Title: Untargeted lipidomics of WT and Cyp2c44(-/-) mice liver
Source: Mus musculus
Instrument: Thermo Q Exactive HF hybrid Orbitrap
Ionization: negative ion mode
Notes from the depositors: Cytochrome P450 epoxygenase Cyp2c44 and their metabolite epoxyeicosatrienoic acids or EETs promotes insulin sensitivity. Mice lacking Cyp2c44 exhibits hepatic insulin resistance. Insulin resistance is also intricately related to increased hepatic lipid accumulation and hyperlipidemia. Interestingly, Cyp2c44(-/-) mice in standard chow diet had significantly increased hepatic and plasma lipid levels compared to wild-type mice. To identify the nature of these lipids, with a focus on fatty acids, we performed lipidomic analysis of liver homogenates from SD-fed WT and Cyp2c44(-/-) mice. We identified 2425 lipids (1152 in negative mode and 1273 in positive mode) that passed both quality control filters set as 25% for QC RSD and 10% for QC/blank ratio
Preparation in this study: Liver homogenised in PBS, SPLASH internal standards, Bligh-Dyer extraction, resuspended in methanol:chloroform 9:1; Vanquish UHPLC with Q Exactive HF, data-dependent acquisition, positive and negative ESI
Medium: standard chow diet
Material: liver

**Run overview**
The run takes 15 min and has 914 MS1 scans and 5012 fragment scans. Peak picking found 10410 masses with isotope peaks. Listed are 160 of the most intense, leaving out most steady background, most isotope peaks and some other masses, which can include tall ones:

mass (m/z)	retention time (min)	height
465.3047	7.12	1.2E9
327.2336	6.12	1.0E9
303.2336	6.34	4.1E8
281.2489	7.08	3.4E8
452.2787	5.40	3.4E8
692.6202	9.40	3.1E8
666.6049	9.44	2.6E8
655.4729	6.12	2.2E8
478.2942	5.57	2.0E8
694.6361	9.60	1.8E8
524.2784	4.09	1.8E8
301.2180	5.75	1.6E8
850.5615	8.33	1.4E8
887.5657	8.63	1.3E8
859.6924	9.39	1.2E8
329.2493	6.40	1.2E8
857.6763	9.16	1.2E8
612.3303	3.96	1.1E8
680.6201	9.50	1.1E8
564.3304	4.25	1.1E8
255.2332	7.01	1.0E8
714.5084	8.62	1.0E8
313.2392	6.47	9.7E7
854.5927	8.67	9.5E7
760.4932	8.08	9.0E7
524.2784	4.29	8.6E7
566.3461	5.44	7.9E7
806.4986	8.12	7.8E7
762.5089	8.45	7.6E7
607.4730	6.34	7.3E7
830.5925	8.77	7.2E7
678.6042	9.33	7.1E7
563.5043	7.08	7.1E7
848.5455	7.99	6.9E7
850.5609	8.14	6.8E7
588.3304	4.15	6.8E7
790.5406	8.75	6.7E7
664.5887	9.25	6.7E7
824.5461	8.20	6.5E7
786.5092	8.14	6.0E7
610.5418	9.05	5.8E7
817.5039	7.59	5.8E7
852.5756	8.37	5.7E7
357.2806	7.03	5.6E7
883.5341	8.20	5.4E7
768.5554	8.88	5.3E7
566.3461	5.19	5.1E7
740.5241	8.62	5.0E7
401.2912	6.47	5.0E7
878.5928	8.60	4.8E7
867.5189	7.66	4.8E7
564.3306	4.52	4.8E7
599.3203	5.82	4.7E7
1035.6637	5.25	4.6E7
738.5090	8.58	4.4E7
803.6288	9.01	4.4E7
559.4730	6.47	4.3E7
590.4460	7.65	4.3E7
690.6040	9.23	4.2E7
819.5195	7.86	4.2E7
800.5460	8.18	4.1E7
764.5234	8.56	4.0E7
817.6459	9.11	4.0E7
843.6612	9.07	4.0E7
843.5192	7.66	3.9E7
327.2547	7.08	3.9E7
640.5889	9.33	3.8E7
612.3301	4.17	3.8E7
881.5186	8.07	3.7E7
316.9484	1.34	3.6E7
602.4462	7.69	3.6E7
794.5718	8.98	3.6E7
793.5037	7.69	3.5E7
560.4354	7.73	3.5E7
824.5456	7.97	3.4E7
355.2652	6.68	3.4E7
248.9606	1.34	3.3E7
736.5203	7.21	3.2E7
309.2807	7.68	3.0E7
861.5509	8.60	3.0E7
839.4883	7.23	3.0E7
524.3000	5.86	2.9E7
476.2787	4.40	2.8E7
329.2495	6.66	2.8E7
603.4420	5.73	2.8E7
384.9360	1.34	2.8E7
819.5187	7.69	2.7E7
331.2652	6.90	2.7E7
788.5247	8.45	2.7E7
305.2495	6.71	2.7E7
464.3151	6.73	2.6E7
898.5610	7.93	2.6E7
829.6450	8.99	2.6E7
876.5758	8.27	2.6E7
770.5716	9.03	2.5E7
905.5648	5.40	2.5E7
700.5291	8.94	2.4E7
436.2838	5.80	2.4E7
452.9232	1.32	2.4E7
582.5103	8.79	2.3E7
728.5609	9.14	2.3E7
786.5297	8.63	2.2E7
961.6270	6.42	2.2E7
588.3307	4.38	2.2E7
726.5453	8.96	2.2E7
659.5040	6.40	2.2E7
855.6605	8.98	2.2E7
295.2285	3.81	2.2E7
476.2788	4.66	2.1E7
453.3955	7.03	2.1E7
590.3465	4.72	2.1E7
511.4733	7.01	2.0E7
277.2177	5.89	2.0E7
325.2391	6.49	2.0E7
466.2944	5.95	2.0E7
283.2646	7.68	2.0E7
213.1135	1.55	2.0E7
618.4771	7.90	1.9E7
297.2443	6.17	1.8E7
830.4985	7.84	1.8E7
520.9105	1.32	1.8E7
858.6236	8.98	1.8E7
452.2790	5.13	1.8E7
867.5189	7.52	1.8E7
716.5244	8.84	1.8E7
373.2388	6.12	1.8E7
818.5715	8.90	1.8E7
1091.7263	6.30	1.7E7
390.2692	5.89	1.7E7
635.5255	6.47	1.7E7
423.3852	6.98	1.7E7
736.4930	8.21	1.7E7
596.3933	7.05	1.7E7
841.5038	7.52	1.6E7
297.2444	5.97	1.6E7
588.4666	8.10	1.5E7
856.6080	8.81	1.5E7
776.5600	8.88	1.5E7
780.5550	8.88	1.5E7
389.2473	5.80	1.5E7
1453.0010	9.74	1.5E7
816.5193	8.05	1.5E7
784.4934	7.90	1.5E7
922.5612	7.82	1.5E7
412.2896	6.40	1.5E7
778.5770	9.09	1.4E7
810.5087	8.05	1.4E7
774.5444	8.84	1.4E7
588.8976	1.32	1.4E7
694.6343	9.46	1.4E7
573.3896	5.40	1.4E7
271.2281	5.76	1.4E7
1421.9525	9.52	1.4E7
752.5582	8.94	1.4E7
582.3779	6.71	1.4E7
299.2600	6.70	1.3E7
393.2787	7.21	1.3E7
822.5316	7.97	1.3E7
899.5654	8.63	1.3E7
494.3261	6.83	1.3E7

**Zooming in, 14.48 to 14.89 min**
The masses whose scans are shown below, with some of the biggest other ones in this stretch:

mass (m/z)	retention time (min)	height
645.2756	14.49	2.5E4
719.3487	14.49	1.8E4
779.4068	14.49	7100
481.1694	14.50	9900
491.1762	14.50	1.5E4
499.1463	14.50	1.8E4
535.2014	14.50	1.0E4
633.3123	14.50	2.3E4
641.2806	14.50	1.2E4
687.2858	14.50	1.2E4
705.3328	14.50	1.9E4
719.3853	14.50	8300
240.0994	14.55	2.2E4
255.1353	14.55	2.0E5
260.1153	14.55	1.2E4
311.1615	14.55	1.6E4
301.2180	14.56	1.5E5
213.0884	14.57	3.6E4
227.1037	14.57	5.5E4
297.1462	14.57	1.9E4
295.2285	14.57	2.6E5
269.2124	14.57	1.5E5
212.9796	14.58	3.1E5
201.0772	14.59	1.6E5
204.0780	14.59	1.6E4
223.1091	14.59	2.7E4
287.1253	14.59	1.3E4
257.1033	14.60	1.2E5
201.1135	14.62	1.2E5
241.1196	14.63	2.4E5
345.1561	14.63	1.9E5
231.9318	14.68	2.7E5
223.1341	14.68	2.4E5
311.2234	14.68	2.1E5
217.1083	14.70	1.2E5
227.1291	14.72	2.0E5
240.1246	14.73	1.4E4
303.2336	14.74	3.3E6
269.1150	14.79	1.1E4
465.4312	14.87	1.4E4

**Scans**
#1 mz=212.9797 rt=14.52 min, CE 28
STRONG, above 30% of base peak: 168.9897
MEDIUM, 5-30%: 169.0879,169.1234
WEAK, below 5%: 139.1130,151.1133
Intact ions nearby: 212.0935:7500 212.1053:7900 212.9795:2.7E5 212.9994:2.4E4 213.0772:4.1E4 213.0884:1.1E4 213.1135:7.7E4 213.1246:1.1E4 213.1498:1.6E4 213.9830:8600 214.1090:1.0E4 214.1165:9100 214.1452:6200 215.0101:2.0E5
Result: Tentatively PFBA, O=C(O)C(F)(F)C(F)(F)C(F)(F)F (C4HF7O2, [M-H]-).
Possible structures for C4HF7O2 [M-H]- (probability): PFBA, O=C(O)C(F)(F)C(F)(F)C(F)(F)F: 57%; not listed: 43%
Peaks: m/z 168.9897 C3F7- (loss of CO2)

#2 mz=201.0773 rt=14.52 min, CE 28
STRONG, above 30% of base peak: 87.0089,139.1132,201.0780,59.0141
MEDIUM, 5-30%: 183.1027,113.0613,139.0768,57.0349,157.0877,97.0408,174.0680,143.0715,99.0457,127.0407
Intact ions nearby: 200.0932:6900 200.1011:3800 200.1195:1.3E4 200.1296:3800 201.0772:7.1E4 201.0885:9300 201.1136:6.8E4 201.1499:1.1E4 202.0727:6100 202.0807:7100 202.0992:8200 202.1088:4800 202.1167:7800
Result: Ion formula probably C9H13O5-. This scan alone may not settle the call. The spectrum may be mixed.
Peaks: m/z 57.0349 C3H5O-; m/z 59.0141 C2H3O2-; m/z 87.0089 C3H3O3-; m/z 99.0457 C5H7O2-; m/z 113.0613 C6H9O2- (loss of C3H4O3); m/z 127.0407 C6H7O3- (loss of C3H6O2); m/z 139.0768 C8H11O2- (loss of CH2O3); m/z 143.0715 C7H11O3- (loss of C2H2O2); m/z 157.0877 C8H13O3- (loss of CO2); m/z 201.0780 C9H13O5- (precursor)

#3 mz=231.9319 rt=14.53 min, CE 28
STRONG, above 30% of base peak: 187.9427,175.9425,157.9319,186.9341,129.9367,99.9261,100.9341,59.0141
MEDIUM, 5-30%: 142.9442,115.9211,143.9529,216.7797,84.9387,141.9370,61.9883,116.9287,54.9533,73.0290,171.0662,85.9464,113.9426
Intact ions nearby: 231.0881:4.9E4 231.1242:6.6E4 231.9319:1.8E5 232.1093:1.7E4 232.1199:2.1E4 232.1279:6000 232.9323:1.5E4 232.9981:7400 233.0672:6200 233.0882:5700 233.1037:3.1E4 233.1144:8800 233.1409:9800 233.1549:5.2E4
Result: Likely inorganic or metal-containing ion.

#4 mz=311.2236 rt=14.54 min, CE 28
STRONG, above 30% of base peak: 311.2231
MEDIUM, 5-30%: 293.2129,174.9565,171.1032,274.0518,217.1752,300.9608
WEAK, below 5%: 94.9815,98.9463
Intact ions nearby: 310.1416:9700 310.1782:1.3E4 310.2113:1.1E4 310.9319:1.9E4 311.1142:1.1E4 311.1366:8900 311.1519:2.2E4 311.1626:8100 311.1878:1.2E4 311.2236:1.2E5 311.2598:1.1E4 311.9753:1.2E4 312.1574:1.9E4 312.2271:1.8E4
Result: Ion C18H31O4-, likely [M-H]- of C18H32O4; structure open.

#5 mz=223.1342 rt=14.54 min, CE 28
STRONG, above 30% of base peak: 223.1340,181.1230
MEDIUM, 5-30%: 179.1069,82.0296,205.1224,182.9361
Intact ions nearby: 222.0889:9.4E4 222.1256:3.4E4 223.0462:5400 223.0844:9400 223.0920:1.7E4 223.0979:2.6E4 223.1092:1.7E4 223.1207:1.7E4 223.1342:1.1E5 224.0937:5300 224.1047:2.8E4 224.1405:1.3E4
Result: Composition C13H19O3-; not identified further. The spectrum may be mixed.

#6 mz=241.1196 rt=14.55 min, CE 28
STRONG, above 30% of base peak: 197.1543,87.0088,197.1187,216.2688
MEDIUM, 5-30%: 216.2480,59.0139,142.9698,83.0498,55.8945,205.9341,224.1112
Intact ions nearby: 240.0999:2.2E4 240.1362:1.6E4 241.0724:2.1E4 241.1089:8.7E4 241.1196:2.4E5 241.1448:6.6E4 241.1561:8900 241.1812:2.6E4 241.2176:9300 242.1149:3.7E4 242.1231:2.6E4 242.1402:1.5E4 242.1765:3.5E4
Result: Low-mass fragments fit 87.0088 C3H3O3-, 59.0139 C2H3O2-. Formula: undetermined. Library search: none.

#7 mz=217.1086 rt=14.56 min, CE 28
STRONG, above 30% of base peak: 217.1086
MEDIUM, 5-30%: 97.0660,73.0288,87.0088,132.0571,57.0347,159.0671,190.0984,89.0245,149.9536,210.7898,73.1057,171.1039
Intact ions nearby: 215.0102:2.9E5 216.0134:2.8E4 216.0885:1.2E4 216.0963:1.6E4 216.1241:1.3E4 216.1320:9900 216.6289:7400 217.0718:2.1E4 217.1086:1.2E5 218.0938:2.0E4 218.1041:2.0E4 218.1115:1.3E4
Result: Composition C10H17O5-; not identified further. This scan alone may not settle the call.
Peaks: m/z 57.0347 C3H5O-; m/z 73.0288 C3H5O2-; m/z 87.0088 C3H3O3-; m/z 89.0245 C3H5O3-; m/z 97.0660 C6H9O-; m/z 159.0671 C7H11O4- (loss of C3H6O); m/z 217.1086 C10H17O5- (precursor)

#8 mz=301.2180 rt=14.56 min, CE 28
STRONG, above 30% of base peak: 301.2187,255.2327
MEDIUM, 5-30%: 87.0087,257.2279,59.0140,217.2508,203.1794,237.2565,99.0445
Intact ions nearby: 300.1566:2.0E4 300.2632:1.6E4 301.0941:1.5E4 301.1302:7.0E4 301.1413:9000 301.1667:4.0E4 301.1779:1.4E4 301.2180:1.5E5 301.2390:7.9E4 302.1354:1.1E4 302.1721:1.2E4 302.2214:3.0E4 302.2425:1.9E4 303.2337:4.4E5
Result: Composition C20H29O2-; not identified further. The spectrum may be mixed.

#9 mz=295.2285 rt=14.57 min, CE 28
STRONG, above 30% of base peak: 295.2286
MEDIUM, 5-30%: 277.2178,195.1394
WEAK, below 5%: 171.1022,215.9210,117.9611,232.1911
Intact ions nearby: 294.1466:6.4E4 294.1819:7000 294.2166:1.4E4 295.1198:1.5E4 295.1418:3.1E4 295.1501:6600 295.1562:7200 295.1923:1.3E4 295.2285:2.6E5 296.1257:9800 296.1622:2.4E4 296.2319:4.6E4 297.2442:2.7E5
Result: Composition C18H31O3-; not identified further. Likely class: Fatty Acyls.
Peaks: m/z 171.1022 C9H15O3-; m/z 195.1394 C12H19O2-; m/z 277.2178 C18H29O2- (loss of H2O); m/z 295.2286 C18H31O3- (precursor)

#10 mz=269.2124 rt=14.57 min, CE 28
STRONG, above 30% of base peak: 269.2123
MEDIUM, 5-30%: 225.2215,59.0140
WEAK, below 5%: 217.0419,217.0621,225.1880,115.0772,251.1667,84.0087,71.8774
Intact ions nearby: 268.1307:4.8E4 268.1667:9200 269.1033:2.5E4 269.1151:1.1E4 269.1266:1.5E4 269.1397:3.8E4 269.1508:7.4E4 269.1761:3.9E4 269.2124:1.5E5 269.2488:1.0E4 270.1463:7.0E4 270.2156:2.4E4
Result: Composition C16H29O3-; not identified further. The spectrum may be mixed.

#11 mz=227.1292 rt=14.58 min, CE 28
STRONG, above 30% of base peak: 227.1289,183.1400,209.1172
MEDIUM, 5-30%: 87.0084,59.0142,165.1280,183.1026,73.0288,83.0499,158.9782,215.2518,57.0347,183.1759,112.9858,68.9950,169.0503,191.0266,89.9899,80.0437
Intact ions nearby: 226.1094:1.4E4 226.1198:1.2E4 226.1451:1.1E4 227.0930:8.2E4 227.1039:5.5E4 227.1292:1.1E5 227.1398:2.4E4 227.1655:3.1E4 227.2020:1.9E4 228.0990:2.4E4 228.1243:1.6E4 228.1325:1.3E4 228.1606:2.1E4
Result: Composition C12H19O4-; not identified further.
Peaks: m/z 57.0347 C3H5O-; m/z 59.0142 C2H3O2-; m/z 73.0288 C3H5O2-; m/z 83.0499 C5H7O-; m/z 87.0084 C3H3O3-; m/z 165.1280 C11H17O- (loss of CH2O3); m/z 169.0503 C8H9O4- (loss of C4H10); m/z 183.1026 C10H15O3- (loss of C2H4O); m/z 183.1400 C11H19O2- (loss of CO2); m/z 227.1289 C12H19O4- (precursor)

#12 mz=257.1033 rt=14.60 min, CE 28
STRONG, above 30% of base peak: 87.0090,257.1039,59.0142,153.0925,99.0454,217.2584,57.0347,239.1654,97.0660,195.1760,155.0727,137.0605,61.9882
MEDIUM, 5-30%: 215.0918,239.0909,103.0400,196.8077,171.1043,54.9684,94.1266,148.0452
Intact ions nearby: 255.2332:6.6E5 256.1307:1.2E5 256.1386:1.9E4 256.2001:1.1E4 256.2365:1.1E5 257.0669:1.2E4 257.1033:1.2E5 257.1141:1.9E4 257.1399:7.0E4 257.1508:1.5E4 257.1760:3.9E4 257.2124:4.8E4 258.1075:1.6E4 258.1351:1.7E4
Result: Composition C12H17O6-; not identified further.
Peaks: m/z 57.0347 C3H5O-; m/z 59.0142 C2H3O2-; m/z 87.0090 C3H3O3-; m/z 97.0660 C6H9O-; m/z 99.0454 C5H7O2-; m/z 103.0400 C4H7O3-; m/z 137.0605 C8H9O2-; m/z 153.0925 C9H13O2-; m/z 215.0918 C10H15O5- (loss of C2H2O); m/z 257.1039 C12H17O6- (precursor)

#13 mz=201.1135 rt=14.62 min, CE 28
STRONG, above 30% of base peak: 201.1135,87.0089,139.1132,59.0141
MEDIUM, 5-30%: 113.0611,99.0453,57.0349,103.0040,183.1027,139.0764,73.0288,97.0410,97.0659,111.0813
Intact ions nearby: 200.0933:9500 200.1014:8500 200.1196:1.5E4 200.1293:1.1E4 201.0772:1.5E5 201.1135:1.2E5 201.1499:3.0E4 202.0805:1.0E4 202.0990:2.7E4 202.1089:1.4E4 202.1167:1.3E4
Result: Composition C10H17O4-; not identified further.
Peaks: m/z 57.0349 C3H5O-; m/z 59.0141 C2H3O2-; m/z 73.0288 C3H5O2-; m/z 87.0089 C3H3O3-; m/z 97.0659 C6H9O-; m/z 99.0453 C5H7O2-; m/z 103.0040 C3H3O4- (loss of C7H14); m/z 111.0813 C7H11O- (loss of C3H6O3); m/z 113.0611 C6H9O2- (loss of C4H8O2); m/z 139.0764 C8H11O2- (loss of C2H6O2); m/z 139.1132 C9H15O- (loss of CH2O3); m/z 183.1027 C10H15O3- (loss of H2O); m/z 201.1135 C10H17O4- (precursor)

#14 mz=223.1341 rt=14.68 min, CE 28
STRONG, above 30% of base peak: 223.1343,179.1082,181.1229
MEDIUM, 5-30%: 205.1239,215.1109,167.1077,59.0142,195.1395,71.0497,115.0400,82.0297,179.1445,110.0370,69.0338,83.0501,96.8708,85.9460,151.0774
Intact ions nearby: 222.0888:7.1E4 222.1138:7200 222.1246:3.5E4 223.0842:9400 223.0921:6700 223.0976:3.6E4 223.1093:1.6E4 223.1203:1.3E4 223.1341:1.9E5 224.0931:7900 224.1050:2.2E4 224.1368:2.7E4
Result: Composition C13H19O3-; not identified further.
Peaks: m/z 59.0142 C2H3O2-; m/z 69.0338 C4H5O-; m/z 71.0497 C4H7O-; m/z 83.0501 C5H7O-; m/z 110.0370 C6H6O2-•; m/z 115.0400 C5H7O3-; m/z 151.0774 C9H11O2- (loss of C4H8O); m/z 167.1077 C10H15O2- (loss of C3H4O); m/z 179.1082 C11H15O2- (loss of C2H4O); m/z 179.1445 C12H19O- (loss of CO2); m/z 181.1229 C11H17O2- (loss of C2H2O); m/z 195.1395 C12H19O2- (loss of CO); m/z 205.1239 C13H17O2- (loss of H2O); m/z 223.1343 C13H19O3- (precursor)

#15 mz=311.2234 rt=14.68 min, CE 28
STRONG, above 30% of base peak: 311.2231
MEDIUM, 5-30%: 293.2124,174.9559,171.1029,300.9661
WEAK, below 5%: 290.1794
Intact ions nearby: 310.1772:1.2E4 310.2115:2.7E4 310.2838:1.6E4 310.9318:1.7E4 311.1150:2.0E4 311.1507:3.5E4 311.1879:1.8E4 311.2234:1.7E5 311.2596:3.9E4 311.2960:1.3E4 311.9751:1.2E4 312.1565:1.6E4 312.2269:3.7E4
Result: Ion C18H31O4-, likely [M-H]- of C18H32O4; structure open. Likely class: Fatty Acyls.
Peaks: m/z 171.1029 C9H15O3-; m/z 293.2124 C18H29O3- (loss of H2O); m/z 311.2231 C18H31O4- (precursor)

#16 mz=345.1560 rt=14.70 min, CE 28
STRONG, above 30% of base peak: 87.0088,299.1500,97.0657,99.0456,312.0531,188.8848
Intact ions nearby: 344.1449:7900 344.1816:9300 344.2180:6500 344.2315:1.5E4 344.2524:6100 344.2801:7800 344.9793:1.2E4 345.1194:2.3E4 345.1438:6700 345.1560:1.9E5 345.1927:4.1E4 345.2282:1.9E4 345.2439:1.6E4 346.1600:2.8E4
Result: Composition C16H25O8-; not identified further.
Peaks: m/z 87.0088 C3H3O3-; m/z 97.0657 C6H9O-; m/z 99.0456 C5H7O2-; m/z 299.1500 C15H23O6- (loss of CH2O2)

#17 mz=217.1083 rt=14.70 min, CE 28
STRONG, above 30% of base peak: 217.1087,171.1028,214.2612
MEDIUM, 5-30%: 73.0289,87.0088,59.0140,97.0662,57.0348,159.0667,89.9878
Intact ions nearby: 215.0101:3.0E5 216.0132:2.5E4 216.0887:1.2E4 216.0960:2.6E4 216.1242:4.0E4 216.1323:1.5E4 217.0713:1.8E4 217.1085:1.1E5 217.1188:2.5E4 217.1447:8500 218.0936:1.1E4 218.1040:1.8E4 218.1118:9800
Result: Composition C10H17O5-; not identified further.
Peaks: m/z 57.0348 C3H5O-; m/z 59.0140 C2H3O2-; m/z 73.0289 C3H5O2-; m/z 87.0088 C3H3O3-; m/z 97.0662 C6H9O-; m/z 159.0667 C7H11O4- (loss of C3H6O); m/z 171.1028 C9H15O3- (loss of CH2O2); m/z 217.1087 C10H17O5- (precursor)

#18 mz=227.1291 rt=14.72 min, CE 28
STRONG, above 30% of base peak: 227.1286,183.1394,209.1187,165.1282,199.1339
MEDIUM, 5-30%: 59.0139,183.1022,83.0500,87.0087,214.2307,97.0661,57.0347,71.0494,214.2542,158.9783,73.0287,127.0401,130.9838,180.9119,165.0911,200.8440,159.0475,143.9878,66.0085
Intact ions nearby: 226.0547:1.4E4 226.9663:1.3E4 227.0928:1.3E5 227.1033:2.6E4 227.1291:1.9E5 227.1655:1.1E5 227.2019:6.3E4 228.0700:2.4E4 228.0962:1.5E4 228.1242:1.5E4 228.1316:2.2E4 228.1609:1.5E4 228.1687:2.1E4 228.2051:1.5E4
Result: Composition C12H19O4-; not identified further.
Peaks: m/z 57.0347 C3H5O-; m/z 59.0139 C2H3O2-; m/z 71.0494 C4H7O-; m/z 73.0287 C3H5O2-; m/z 83.0500 C5H7O-; m/z 87.0087 C3H3O3-; m/z 97.0661 C6H9O-; m/z 127.0401 C6H7O3-; m/z 165.1282 C11H17O- (loss of CH2O3); m/z 183.1022 C10H15O3- (loss of C2H4O); m/z 183.1394 C11H19O2- (loss of CO2); m/z 199.1339 C11H19O3- (loss of CO); m/z 209.1187 C12H17O3- (loss of H2O); m/z 227.1286 C12H19O4- (precursor)

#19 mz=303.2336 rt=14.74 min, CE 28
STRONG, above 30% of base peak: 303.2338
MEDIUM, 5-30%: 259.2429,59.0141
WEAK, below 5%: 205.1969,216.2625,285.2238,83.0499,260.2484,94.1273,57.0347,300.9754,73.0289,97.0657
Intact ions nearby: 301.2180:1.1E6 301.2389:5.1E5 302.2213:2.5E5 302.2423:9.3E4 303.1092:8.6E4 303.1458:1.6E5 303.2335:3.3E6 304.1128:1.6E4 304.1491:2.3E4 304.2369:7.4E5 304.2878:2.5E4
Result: Ion C20H31O2-, likely [M-H]- of C20H32O2; structure open. Likely class: Fatty Acyls.
Peaks: m/z 57.0347 C3H5O-; m/z 59.0141 C2H3O2-; m/z 73.0289 C3H5O2-; m/z 83.0499 C5H7O-; m/z 97.0657 C6H9O-; m/z 205.1969 C15H25- (loss of C5H6O2); m/z 259.2429 C19H31- (loss of CO2); m/z 285.2238 C20H29O- (loss of H2O); m/z 303.2338 C20H31O2- (precursor)

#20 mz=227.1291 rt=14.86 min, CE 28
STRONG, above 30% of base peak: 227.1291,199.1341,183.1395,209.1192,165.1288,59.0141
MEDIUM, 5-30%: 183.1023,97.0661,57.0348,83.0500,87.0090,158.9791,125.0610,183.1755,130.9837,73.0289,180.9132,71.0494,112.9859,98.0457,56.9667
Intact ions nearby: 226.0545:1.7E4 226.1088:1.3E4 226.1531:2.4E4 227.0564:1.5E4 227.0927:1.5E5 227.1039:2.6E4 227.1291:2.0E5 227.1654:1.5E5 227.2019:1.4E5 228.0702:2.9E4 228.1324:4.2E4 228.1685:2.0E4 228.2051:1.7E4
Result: Composition C12H19O4-; not identified further.
Peaks: m/z 57.0348 C3H5O-; m/z 59.0141 C2H3O2-; m/z 71.0494 C4H7O-; m/z 73.0289 C3H5O2-; m/z 83.0500 C5H7O-; m/z 87.0090 C3H3O3-; m/z 97.0661 C6H9O-; m/z 125.0610 C7H9O2-; m/z 165.1288 C11H17O- (loss of CH2O3); m/z 183.1023 C10H15O3- (loss of C2H4O); m/z 183.1395 C11H19O2- (loss of CO2); m/z 199.1341 C11H19O3- (loss of CO); m/z 209.1192 C12H17O3- (loss of H2O); m/z 227.1291 C12H19O4- (precursor)

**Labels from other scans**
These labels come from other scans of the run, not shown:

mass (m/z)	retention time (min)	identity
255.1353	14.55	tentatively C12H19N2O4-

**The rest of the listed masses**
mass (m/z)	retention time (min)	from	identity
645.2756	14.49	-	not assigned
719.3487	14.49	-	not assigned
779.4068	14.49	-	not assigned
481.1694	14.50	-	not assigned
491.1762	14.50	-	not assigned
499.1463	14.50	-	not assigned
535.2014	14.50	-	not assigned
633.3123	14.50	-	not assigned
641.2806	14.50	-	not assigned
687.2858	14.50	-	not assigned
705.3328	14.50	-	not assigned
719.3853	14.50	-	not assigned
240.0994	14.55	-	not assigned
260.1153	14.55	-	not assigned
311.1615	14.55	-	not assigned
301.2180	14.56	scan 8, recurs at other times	probably C20H29O2- (the spectrum may be mixed) (perhaps background, or a peak's tail)
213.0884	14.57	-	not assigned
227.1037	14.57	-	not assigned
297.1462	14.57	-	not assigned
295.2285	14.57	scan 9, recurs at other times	C18H31O3- (perhaps background, or a peak's tail)
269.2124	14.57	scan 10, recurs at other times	probably C16H29O3- (the spectrum may be mixed) (perhaps background, or a peak's tail)
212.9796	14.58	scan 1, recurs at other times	tentatively PFBA, C4HF7O2 [M-H]-, usually a lab contaminant (perhaps background, or a peak's tail)
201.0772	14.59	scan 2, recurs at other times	tentatively C9H13O5- (the spectrum may be mixed) (perhaps background, or a peak's tail)
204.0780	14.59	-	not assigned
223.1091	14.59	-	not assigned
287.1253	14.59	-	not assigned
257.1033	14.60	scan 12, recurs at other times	C12H17O6- (perhaps background, or a peak's tail)
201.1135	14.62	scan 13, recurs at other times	C10H17O4- (perhaps background, or a peak's tail)
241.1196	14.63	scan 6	not assigned
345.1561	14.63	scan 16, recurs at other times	C16H25O8- (perhaps background, or a peak's tail)
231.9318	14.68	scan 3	probably an inorganic or metal-containing ion
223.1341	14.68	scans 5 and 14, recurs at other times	probably C13H19O3- (the spectrum may be mixed) (perhaps background, or a peak's tail)
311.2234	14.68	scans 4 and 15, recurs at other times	probably C18H32O4 [M-H]- (perhaps background, or a peak's tail)
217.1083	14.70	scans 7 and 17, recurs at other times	probably C10H17O5- (perhaps background, or a peak's tail)
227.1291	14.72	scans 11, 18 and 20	C12H19O4-
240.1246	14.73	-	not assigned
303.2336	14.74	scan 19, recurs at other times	probably C20H32O2 [M-H]- (perhaps background, or a peak's tail)
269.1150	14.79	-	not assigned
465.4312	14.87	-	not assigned